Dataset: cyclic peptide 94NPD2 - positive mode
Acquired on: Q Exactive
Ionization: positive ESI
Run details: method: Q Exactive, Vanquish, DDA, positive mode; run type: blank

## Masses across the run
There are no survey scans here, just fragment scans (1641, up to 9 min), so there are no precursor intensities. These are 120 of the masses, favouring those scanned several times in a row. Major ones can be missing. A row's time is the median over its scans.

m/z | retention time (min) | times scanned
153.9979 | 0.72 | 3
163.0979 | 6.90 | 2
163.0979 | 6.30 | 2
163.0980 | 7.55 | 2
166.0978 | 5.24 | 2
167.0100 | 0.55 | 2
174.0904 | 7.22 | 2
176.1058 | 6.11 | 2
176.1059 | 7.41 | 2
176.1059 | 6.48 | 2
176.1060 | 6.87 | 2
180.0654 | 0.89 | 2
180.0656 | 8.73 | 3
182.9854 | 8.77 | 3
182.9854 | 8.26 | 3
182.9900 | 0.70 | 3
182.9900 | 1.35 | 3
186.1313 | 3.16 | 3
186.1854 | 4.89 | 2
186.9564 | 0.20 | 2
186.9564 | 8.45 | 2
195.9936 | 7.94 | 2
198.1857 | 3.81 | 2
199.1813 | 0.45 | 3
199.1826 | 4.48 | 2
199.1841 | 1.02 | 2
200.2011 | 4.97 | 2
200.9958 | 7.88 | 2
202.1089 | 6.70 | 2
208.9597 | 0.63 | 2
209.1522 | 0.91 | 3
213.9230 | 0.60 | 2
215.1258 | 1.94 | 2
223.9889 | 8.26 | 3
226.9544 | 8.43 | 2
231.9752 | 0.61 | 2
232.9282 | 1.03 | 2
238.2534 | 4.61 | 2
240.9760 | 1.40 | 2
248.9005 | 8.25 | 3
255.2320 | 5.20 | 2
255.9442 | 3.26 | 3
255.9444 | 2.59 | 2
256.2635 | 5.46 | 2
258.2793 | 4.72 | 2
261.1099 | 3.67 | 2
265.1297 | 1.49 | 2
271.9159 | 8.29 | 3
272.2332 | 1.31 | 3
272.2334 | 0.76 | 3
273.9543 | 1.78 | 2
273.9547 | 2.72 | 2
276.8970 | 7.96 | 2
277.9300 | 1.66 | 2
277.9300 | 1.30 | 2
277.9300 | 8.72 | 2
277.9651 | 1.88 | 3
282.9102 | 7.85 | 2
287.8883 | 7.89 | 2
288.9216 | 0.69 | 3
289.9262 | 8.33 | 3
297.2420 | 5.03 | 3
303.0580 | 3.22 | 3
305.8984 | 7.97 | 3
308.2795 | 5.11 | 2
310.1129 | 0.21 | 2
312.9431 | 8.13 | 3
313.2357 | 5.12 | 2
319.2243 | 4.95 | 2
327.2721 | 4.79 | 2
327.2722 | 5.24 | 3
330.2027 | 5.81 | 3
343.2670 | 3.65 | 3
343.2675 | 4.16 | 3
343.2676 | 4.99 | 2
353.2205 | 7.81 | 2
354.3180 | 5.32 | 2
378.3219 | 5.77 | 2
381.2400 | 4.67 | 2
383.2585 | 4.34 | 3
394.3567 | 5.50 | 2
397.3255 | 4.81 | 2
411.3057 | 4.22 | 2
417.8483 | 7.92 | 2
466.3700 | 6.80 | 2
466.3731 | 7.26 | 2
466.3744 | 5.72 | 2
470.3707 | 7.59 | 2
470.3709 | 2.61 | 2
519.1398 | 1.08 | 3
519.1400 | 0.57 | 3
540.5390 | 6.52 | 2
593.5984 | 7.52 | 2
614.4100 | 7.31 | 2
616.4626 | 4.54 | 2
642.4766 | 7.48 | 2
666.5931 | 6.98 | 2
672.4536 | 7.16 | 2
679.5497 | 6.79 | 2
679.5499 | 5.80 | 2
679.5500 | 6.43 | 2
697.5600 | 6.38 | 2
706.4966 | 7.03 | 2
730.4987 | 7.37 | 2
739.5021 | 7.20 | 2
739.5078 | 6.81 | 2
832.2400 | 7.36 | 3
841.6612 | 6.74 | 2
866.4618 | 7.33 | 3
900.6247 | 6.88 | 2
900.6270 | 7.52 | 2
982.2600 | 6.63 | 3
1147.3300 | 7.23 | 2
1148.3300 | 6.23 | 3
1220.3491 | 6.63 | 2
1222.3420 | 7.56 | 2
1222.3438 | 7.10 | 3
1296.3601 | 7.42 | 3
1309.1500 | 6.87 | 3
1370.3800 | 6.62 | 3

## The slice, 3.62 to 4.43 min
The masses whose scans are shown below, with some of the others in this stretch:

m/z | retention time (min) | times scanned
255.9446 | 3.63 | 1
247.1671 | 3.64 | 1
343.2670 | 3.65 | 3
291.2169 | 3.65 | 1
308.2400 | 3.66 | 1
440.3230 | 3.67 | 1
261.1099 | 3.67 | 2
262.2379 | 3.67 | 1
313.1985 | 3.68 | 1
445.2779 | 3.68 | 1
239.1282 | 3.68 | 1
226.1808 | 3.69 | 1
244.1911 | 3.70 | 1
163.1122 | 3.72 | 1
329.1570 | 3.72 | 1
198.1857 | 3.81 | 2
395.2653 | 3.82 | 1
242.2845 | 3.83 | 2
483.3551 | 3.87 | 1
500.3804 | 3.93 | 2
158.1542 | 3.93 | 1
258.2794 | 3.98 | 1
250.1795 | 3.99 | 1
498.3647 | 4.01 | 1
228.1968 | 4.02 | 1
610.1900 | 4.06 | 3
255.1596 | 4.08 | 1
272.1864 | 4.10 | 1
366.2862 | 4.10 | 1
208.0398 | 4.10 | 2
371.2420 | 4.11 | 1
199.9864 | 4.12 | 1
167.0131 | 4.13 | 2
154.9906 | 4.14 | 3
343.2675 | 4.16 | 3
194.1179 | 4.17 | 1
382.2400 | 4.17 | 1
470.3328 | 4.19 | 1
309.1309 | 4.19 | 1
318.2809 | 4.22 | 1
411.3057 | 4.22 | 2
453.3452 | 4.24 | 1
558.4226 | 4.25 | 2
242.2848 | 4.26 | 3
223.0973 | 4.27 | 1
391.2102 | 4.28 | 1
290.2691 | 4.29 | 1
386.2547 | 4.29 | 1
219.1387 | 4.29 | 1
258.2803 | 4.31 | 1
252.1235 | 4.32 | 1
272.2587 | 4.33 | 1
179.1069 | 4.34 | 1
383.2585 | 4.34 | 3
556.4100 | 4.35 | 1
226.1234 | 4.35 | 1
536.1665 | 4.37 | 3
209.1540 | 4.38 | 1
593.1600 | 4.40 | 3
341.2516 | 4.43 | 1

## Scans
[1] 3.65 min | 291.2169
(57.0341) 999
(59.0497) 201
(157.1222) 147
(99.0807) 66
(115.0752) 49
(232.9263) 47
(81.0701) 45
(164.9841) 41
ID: Likely formula C15H30O5 ([M+H]+, ion C15H31O5+). Class: Organooxygen compounds.
Annotated peaks: 57.0341: C3H5O+; 59.0497: C3H7O+; 81.0701: C6H9+; 99.0807: C6H11O+; 115.0752: C6H11O2+; 157.1222: C9H17O2+

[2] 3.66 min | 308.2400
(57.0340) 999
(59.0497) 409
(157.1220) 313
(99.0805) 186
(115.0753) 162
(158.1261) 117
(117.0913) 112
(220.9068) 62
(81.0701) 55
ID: Likely formula C15H30O5 ([M+NH4]+, ion C15H34NO5+).
Annotated peaks: 57.0340: C3H5O+; 59.0497: C3H7O+; 81.0701: C6H9+; 99.0805: C6H11O+; 115.0753: C6H11O2+; 117.0913: C6H13O2+; 157.1220: C9H17O2+
Structure candidates for C15H30O5 [M+NH4]+, most likely first: C=CCOCC(C)OCC(C)OCC(C)OCC(C)O (44%); 2-[2-[2-(2-prop-2-enoxypropoxy)propoxy]propoxy]propan-1-ol, C=CCOC(C)COC(C)COC(C)COC(C)CO (9%); CC1COC(C)COC(C)COC(C)COC(C)CO1 (in silico) (3%); something else (44%)

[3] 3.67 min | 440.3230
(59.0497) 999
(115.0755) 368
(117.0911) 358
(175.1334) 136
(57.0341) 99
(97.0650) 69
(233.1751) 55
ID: Likely formula C21H42O8 ([M+NH4]+, ion C21H46NO8+). Class: Organooxygen compounds.
Annotated peaks: 57.0341: C3H5O+; 59.0497: C3H7O+; 97.0650: C6H9O+; 115.0755: C6H11O2+; 117.0911: C6H13O2+; 175.1334: C9H19O3+; 233.1751: C12H25O4+
Structure candidates for C21H42O8 [M+NH4]+, most likely first: CC(O)COC(C)COC(C)COC(C)COC(C)COC(C)COCC1CO1 (in silico) (10%); CC(=O)COC(C)COC(C)COC(C)COC(C)COC(C)COC(C)CO (in silico) (3%); something else (87%)

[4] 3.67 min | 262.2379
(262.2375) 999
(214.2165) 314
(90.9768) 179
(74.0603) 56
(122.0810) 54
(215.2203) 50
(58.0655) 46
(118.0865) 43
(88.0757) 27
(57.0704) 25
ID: The ion is C14H32NO3+. Class: Organonitrogen compounds.
Annotated peaks: 57.0704: C4H9+; 58.0655: C3H8N+; 74.0603: C3H8NO+; 88.0757: C4H10NO+; 118.0865: C5H12NO2+; 122.0810: C4H12NO3+; 214.2165: C13H28NO+ loss of CH4O2; 262.2375: C14H32NO3+ (precursor)
Structure candidates for C14H32NO3 [M]+, most likely first: CCCCCCCCCC[N+](O)(CCO)CCO (in silico) (15%); something else (85%)

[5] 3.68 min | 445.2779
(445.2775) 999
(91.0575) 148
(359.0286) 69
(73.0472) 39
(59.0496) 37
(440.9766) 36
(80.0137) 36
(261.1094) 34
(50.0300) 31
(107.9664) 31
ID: Appears at about the same time as scan 3, and together they fit one molecule, C21H42O8, as [M+NH4]+ there and [M+Na]+ here. The ion is then C21H42NaO8+.

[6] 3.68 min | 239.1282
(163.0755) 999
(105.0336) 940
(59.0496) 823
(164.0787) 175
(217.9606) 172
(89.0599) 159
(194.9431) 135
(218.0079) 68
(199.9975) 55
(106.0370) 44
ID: Likely formula C13H18O4 ([M+H]+, ion C13H19O4+).
Annotated peaks: 59.0496: C3H7O+; 89.0599: C4H9O2+; 105.0336: C7H5O+; 163.0755: C10H11O2+ loss of C3H8O2
Structure candidates for C13H18O4 [M+H]+, most likely first: 2-[2-(2-methoxyethoxy)ethoxy]-1-phenylethanone, COCCOCCOCC(=O)c1ccccc1 (14%); 1-(2-hydroxypropoxy)propan-2-yl benzoate, CC(O)COCC(C)OC(=O)c1ccccc1 (9%); something else (77%)

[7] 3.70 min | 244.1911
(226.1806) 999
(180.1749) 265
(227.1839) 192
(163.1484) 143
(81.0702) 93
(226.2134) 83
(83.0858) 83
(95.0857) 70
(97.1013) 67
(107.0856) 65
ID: Likely formula C13H25NO3 ([M+H]+, ion C13H26NO3+). Class: Fatty Acyls.
Annotated peaks: 81.0702: C6H9+; 83.0858: C6H11+; 95.0857: C7H11+; 97.1013: C7H13+; 107.0856: C8H11+; 163.1484: C12H19+; 180.1749: C12H22N+ loss of CH2O2 + H2O; 226.1806: C13H24NO2+ loss of H2O
Structure candidates for C13H25NO3 [M+H]+, most likely first: 13-amino-13-oxotridecanoic acid, NC(=O)CCCCCCCCCCCC(=O)O (in silico) (21%); something else (79%)

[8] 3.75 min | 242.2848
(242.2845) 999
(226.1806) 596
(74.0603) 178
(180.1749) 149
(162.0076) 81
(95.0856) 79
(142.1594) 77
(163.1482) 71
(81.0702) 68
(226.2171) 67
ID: Tentative composition C16H36N+. This scan alone may not settle the call.

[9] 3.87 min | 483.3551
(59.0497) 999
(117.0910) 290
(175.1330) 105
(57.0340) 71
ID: C24H50O9, seen as [M+H]+. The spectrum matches PPG (8), CC(O)COC(C)COC(C)COC(C)COC(C)COC(C)COC(C)COC(C)CO (MSI level 2). Belongs to Organic oxygen compounds > Organooxygen compounds.
Annotated peaks: 57.0340: C3H5O+; 59.0497: C3H7O+; 117.0910: C6H13O2+; 175.1330: C9H19O3+

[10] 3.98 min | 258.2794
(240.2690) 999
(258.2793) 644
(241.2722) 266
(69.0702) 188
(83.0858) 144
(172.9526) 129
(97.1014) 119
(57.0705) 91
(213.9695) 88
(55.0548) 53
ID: Likely formula C16H35NO ([M+H]+, ion C16H36NO+).
Annotated peaks: 55.0548: C4H7+; 57.0705: C4H9+; 69.0702: C5H9+; 83.0858: C6H11+; 97.1014: C7H13+; 240.2690: C16H34N+ loss of H2O; 258.2793: C16H36NO+ (precursor)
Structure candidates for C16H35NO [M+H]+, most likely first: 1-aminohexadecan-2-ol, CCCCCCCCCCCCCCC(O)CN (22%); CCCCCCCCCCCCC(O)CCCN (in silico) (3%); something else (75%)

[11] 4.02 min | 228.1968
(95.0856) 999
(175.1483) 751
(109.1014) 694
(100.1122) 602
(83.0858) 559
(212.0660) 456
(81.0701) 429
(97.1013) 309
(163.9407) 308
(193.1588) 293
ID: The ion is C13H26NO2+.
Annotated peaks: 81.0701: C6H9+; 83.0858: C6H11+; 95.0856: C7H11+; 97.1013: C7H13+; 100.1122: C6H14N+; 109.1014: C8H13+; 175.1483: C13H19+ loss of 2 H2O + NH3; 193.1588: C13H21O+ loss of H2O + NH3

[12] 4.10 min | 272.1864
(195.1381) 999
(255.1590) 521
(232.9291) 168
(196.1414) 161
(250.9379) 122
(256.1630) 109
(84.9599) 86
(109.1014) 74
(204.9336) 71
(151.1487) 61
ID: Likely formula C14H22O4 ([M+NH4]+, ion C14H26NO4+).
Annotated peaks: 109.1014: C8H13+; 151.1487: C11H19+; 195.1381: C12H19O2+ loss of C2H7NO2; 255.1590: C14H23O4+ loss of NH3

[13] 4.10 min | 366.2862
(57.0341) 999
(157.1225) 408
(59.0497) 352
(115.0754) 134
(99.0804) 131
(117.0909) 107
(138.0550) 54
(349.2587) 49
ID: Likely formula C18H36O6 ([M+NH4]+, ion C18H40NO6+).
Annotated peaks: 57.0341: C3H5O+; 59.0497: C3H7O+; 99.0804: C6H11O+; 115.0754: C6H11O2+; 117.0909: C6H13O2+; 157.1225: C9H17O2+; 349.2587: C18H37O6+ loss of NH3
Structure candidates for C18H36O6 [M+NH4]+, most likely first: C=CCOCC(C)OCC(C)OCC(C)OCC(C)OCC(C)O (38%); C=CCOC(C)COC(C)COC(C)COC(C)COC(C)CO (17%); CC1COC(C)COC(C)COC(C)COC(C)COC(C)CO1 (16%); something else (29%)

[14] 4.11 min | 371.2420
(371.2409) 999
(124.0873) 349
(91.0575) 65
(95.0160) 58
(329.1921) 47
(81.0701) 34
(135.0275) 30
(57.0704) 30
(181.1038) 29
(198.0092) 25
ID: Elutes with scan 13, and together they fit one molecule, C18H36O6, as [M+NH4]+ there and [M+Na]+ here. The ion is then C18H36NaO6+.
Annotated peaks: 57.0704: C4H9+; 81.0701: C6H9+; 135.0275: C4H7O5+; 329.1921: C15H30NaO6+ loss of C3H6; 371.2409: C18H36NaO6+ (precursor)

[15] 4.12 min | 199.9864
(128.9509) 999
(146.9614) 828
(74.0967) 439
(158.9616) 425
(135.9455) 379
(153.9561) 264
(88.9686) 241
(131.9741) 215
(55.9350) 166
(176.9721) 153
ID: Reads as inorganic or metal-containing ion.

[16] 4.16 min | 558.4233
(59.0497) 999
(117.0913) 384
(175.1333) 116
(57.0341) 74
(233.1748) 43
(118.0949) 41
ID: C27H56O10, seen as [M+NH4]+; assigned to PPG (9), CC(O)COC(C)COC(C)COC(C)COC(C)COC(C)COC(C)COC(C)COC(C)CO. Class: Organooxygen compounds.
Annotated peaks: 57.0341: C3H5O+; 59.0497: C3H7O+; 117.0913: C6H13O2+; 175.1333: C9H19O3+; 233.1748: C12H25O4+
Structure candidates for C27H56O10 [M+NH4]+, most likely first: PPG (9), CC(O)COC(C)COC(C)COC(C)COC(C)COC(C)COC(C)COC(C)COC(C)CO (97%); something else (3%)

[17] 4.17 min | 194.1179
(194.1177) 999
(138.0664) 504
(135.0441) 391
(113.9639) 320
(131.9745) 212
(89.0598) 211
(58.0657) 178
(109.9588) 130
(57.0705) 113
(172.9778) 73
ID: Tentative composition C11H16NO2+. This scan alone may not settle the call.
Annotated peaks: 57.0705: C4H9+; 58.0657: C3H8N+; 135.0441: C8H7O2+ loss of C3H9N; 194.1177: C11H16NO2+ (precursor)
Structure candidates, most likely first: (4-carboxyphenyl)methyl-trimethylazanium, C[N+](C)(C)Cc1ccc(C(=O)O)cc1 as [M]+ (7%); 1,3-Benzodioxolylbutanamine, CCC(N)Cc1ccc2c(c1)OCO2 as [M+H]+ (3%); something else (90%)

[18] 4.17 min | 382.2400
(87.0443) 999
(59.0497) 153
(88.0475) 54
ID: Ranked ion formulas (unconfirmed): C24H32NO3+, score 0.59; C21H36NO3S+, score 0.28. If right, neutral C24H31NO3, [M+H]+. Assuming C24H32NO3+: peaks explained: 87.0443 C4H7O2+, 59.0497 C3H7O+. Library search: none.

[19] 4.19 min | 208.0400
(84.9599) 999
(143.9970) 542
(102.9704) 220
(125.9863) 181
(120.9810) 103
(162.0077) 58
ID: Reads as inorganic or metal-containing ion.

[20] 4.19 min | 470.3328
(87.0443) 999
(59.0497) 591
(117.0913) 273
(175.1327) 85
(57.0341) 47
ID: Tentative composition C22H48NO9+.
Annotated peaks: 57.0341: C3H5O+; 59.0497: C3H7O+; 87.0443: C4H7O2+; 117.0913: C6H13O2+; 175.1327: C9H19O3+

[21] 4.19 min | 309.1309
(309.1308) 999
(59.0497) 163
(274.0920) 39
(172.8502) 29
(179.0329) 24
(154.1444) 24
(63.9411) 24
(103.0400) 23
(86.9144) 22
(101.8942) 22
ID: Precursor loses H2O + NH3 to 274.0920. Low-mass fragments fit 59.0497 C3H7O+. No confident formula. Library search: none.

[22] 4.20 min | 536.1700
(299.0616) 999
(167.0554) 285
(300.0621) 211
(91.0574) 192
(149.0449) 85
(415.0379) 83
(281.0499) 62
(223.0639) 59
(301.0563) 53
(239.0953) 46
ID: Reads as siloxane background ion.

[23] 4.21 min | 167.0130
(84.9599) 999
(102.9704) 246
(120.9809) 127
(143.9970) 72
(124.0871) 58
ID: Reads as inorganic or metal-containing ion.

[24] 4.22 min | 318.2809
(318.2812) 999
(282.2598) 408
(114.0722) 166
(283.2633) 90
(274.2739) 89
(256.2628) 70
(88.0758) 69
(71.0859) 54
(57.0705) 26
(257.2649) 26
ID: Tentative composition C21H36NO+. The call may need more than this one scan.

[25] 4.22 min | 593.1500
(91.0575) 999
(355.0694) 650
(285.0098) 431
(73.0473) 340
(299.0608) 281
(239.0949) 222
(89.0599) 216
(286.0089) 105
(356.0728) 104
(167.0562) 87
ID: Reads as siloxane background ion.

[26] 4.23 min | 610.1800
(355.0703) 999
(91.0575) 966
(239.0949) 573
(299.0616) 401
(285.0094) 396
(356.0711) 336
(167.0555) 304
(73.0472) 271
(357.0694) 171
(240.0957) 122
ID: Reads as siloxane background ion.

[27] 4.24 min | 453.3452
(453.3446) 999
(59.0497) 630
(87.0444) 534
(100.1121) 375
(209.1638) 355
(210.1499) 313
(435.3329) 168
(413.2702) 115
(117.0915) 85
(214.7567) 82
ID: Tentative composition C24H45N4O4+. This scan alone may not settle the call.
Annotated peaks: 59.0497: C3H7O+; 87.0444: C4H7O2+; 100.1121: C6H14N+; 117.0915: C6H13O2+; 209.1638: C12H21N2O+; 210.1499: C12H20NO2+; 435.3329: C24H43N4O3+ loss of H2O; 453.3446: C24H45N4O4+ (precursor)

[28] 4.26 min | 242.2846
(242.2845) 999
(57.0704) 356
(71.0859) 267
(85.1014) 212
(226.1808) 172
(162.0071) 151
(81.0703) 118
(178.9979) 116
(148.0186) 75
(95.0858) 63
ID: The ion is C16H36N+.

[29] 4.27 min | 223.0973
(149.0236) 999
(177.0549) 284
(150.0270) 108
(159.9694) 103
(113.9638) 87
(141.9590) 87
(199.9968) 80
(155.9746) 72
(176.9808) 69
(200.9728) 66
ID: C12H14O4, seen as [M+H]+; assigned to Diethyl phthalate, CCOC(=O)c1ccccc1C(=O)OCC. Class: Benzene and substituted derivatives.
Annotated peaks: 149.0236: C8H5O3+ loss of C4H10O; 177.0549: C10H9O3+ loss of C2H6O
Structure candidates for C12H14O4 [M+H]+, most likely first: Diethyl phthalate, CCOC(=O)c1ccccc1C(=O)OCC (90%); something else (10%)

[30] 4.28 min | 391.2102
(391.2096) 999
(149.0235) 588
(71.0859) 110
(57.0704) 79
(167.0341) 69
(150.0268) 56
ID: Likely Cc1cc(CCC(=O)OCCOCCOCCO)cc(C(C)(C)C)c1O (C20H32O6, [M+Na]+). Class: Benzene and substituted derivatives. This ion alone may not settle the call.
Annotated peaks: 57.0704: C4H9+ from *C(C)(C)C; 71.0859: C5H11+; 149.0235: C8H5O3+; 167.0341: C8H7O4+; 391.2096: C20H32NaO6+ (precursor)

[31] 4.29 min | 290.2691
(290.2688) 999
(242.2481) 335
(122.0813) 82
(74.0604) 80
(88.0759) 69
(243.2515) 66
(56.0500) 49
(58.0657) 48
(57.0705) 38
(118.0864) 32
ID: Likely formula C16H35NO3 ([M+H]+, ion C16H36NO3+). Class: Organonitrogen compounds.
Annotated peaks: 56.0500: C3H6N+; 57.0705: C4H9+; 58.0657: C3H8N+; 74.0604: C3H8NO+; 88.0759: C4H10NO+; 118.0864: C5H12NO2+; 122.0813: C4H12NO3+; 242.2481: C15H32NO+ loss of CH4O2; 290.2688: C16H36NO3+ (precursor)
Structure candidates for C16H35NO3 [M+H]+, most likely first: N,N-bis(2-hydroxyethyl)dodecan-1-amine oxide, CCCCCCCCCCCC[N+]([O-])(CCO)CCO (49%); something else (51%)

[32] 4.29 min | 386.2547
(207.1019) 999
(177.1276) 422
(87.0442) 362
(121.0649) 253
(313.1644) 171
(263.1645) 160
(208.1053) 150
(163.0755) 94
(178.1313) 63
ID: Elutes with scan 30, and together they fit one molecule, C20H32O6, as [M+Na]+ there and [M+NH4]+ here. Likely Cc1cc(CCC(=O)OCCOCCOCCO)cc(C(C)(C)C)c1O (C20H32O6, [M+NH4]+). Class: Benzene and substituted derivatives.
Annotated peaks: 87.0442: C4H7O2+; 121.0649: C8H9O+; 163.0755: C10H11O2+; 177.1276: C12H17O+ from *Cc1cc(C)c(O)c(C(C)(C)C)c1; 207.1019: C12H15O3+; 313.1644: C16H25O6+ from *c1cc(CCC(=O)OCCOCCOCCO)cc(C)c1O
Structure candidates for C20H32O6 [M+NH4]+, most likely first: Cc1cc(CCC(=O)OCCOCCOCCO)cc(C(C)(C)C)c1O (79%); something else (21%)

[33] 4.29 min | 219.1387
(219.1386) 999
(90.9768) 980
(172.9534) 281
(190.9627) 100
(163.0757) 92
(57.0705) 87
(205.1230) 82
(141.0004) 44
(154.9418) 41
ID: Tentative composition C14H19O2+. The call may need more than this one scan.

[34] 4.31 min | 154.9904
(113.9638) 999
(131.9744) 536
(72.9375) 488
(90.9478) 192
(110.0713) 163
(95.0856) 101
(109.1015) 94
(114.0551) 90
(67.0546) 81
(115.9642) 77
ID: Reads as inorganic or metal-containing ion.

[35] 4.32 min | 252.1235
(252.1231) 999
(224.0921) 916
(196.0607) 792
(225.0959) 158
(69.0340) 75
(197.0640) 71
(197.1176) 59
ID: Likely CCOC(=O)c1cc(C(=O)OCC)c(C)nc1C (C13H17NO4, [M+H]+). Class: Pyridines and derivatives.
Annotated peaks: 69.0340: C4H5O+; 196.0607: C9H10NO4+ loss of C4H8; 197.1176: C11H17O3+ loss of C2HNO; 224.0921: C11H14NO4+ loss of C2H4; 252.1231: C13H18NO4+ (precursor)
Structure candidates for C13H17NO4 [M+H]+, most likely first: CCOC(=O)c1cc(C(=O)OCC)c(C)nc1C (71%); diethyl 2-ethylpyridine-3,5-dicarboxylate, CCOC(=O)c1cnc(CC)c(C(=O)OCC)c1 (8%); something else (21%)

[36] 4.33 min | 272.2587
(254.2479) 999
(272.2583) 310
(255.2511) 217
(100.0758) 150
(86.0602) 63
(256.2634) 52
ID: Likely formula C16H33NO2 ([M+H]+, ion C16H34NO2+).
Annotated peaks: 86.0602: C4H8NO+; 100.0758: C5H10NO+; 254.2479: C16H32NO+ loss of H2O; 272.2583: C16H34NO2+ (precursor)
Structure candidates for C16H33NO2 [M+H]+, most likely first: CCCCCCCCCCCCN1CCOC(O)C1 (in silico) (11%); something else (89%)

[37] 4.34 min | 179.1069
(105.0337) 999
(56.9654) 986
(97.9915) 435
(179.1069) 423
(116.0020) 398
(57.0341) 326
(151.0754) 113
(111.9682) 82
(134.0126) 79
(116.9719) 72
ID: Likely formula C11H14O2 ([M+H]+, ion C11H15O2+).

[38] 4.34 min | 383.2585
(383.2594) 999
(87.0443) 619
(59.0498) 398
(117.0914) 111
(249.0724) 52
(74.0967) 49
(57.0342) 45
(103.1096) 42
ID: Low-mass fragments fit 87.0443 C4H7O2+, 74.0967 C4H12N+, 59.0498 C3H7O+, 57.0342 C3H5O+. No confident formula. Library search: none.

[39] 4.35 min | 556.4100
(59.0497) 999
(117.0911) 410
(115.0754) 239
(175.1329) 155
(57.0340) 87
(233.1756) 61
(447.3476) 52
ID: Likely formula C27H54O10 ([M+NH4]+, ion C27H58NO10+). Class: Organooxygen compounds.
Annotated peaks: 57.0340: C3H5O+; 59.0497: C3H7O+; 115.0754: C6H11O2+; 117.0911: C6H13O2+; 175.1329: C9H19O3+; 233.1756: C12H25O4+
Structure candidates for C27H54O10 [M+NH4]+, most likely first: CC(O)COC(C)COC(C)COC(C)COC(C)COC(C)COC(C)COC(C)COCC1CO1 (in silico) (11%); CC(CO)OCC(C)OCC(C)OCC(C)OCC(C)OCC(C)OCC(C)OCC(C)OCC1CO1 (in silico) (3%); something else (86%)

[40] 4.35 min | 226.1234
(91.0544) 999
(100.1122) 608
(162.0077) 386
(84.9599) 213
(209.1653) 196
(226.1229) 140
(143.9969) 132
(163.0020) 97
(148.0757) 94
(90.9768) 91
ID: The ion is C15H16NO+.

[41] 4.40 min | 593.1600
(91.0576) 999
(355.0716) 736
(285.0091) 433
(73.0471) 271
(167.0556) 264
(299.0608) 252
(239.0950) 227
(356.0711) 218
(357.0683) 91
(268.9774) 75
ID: Reads as siloxane background ion.

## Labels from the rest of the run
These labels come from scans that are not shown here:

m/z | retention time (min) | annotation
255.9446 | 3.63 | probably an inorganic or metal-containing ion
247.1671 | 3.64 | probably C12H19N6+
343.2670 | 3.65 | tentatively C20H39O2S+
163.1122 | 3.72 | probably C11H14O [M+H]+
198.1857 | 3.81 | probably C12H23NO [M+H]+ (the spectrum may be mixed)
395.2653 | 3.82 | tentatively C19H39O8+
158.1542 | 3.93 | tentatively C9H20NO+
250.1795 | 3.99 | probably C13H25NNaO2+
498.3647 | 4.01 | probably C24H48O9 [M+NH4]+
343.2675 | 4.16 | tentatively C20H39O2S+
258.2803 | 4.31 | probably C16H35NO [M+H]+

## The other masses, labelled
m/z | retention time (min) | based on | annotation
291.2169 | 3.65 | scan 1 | probably C15H30O5 [M+H]+
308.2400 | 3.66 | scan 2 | probably C15H30O5 [M+NH4]+
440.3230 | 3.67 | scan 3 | probably C21H42O8 [M+NH4]+
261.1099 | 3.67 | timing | probably [M+Na]+ of the molecule that gives 239.1282 (C13H18O4)
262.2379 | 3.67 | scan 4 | C14H32NO3+
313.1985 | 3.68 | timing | probably [M+Na]+ of the molecule that gives 291.2169 (C15H30O5)
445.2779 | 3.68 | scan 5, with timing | probably [M+Na]+ of the molecule that gives 440.3230 (C21H42O8)
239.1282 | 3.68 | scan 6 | probably C13H18O4 [M+H]+
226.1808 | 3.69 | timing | probably [M+H-H2O]+ of the molecule that gives 244.1911 (C13H25NO3)
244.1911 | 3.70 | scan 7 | probably C13H25NO3 [M+H]+
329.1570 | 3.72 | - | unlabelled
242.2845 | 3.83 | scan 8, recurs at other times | tentatively C16H36N+ (perhaps background, or a peak's tail)
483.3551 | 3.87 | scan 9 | putatively PPG (8), C24H50O9 [M+H]+, usually a lab contaminant
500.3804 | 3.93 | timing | probably [M+NH4]+ of the molecule that gives 483.3551 (putatively PPG (8)), usually a lab contaminant
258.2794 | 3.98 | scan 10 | probably C16H35NO [M+H]+
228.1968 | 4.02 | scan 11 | C13H26NO2+
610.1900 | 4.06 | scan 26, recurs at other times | probably a siloxane background ion (perhaps background, or a peak's tail)
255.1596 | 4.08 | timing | probably [M+H]+ of the molecule that gives 272.1864 (C14H22O4)
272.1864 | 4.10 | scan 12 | probably C14H22O4 [M+NH4]+
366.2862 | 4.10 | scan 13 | probably C18H36O6 [M+NH4]+
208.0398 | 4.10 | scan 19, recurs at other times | probably an inorganic or metal-containing ion (perhaps background, or a peak's tail)
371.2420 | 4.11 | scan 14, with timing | probably [M+Na]+ of the molecule that gives 366.2862 (C18H36O6)
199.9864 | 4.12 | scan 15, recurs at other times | probably an inorganic or metal-containing ion (perhaps background, or a peak's tail)
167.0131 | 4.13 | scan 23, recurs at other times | probably an inorganic or metal-containing ion (perhaps background, or a peak's tail)
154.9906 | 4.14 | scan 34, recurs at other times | probably an inorganic or metal-containing ion (perhaps background, or a peak's tail)
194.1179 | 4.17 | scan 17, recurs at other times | tentatively C11H16NO2+ (perhaps background, or a peak's tail)
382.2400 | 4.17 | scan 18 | unlabelled
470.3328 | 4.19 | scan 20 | tentatively C22H48NO9+
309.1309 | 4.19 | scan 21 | unlabelled
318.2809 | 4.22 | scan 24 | tentatively C21H36NO+
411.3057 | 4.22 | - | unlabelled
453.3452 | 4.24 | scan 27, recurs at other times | tentatively C24H45N4O4+ (perhaps background, or a peak's tail)
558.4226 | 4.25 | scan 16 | PPG (9), C27H56O10 [M+NH4]+, usually a lab contaminant
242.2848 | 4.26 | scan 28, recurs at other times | probably C16H36N+ (perhaps background, or a peak's tail)
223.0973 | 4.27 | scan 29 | Diethyl phthalate, C12H14O4 [M+H]+, usually a lab contaminant
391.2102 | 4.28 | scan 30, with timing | probably [M+Na]+ of the molecule that gives 386.2547 (likely Cc1cc(CCC(=O)OCCOCCOCCO)cc(C(C)(C)C)c1O), usually a lab contaminant
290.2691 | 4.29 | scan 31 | probably C16H35NO3 [M+H]+
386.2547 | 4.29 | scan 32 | likely Cc1cc(CCC(=O)OCCOCCOCCO)cc(C(C)(C)C)c1O, C20H32O6 [M+NH4]+, usually a lab contaminant
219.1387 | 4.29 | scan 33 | tentatively C14H19O2+
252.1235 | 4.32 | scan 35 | likely CCOC(=O)c1cc(C(=O)OCC)c(C)nc1C, C13H17NO4 [M+H]+
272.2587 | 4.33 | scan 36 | probably C16H33NO2 [M+H]+
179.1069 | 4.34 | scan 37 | probably C11H14O2 [M+H]+
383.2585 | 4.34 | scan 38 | unlabelled
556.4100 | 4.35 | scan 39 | probably C27H54O10 [M+NH4]+
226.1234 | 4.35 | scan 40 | probably C15H16NO+
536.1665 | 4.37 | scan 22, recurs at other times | probably a siloxane background ion (perhaps background, or a peak's tail)
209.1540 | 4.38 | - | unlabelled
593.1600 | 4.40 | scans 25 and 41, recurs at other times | probably a siloxane background ion (perhaps background, or a peak's tail)
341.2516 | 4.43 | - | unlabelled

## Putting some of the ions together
- At 3.65 min, 2 masses probably come from one molecule, C15H30O5: 291.2169 [M+H]+ and 313.1985 [M+Na]+.
- At 3.67 min, 2 masses probably come from one molecule, C21H42O8: 440.3230 [M+NH4]+ and 445.2779 [M+Na]+.
- At 3.68 min, 2 masses probably come from one molecule, C13H18O4: 239.1282 [M+H]+ and 261.1099 [M+Na]+.
- At 3.70 min, 2 masses probably come from one molecule, C13H25NO3: 244.1911 [M+H]+ and 226.1808 [M+H-H2O]+.
- At 3.87 min, 2 masses probably come from one molecule, putatively PPG (8) (C24H50O9), usually a lab contaminant: 483.3551 [M+H]+ and 500.3804 [M+NH4]+.
- At 4.10 min, 2 masses probably come from one molecule, C14H22O4: 272.1864 [M+NH4]+ and 255.1596 [M+H]+.
- At 4.10 min, 2 masses probably come from one molecule, C18H36O6: 366.2862 [M+NH4]+ and 371.2420 [M+Na]+.
- At 4.29 min, 2 masses probably come from one molecule, likely Cc1cc(CCC(=O)OCCOCCOCCO)cc(C(C)(C)C)c1O (C20H32O6), usually a lab contaminant: 386.2547 [M+NH4]+ and 391.2102 [M+Na]+.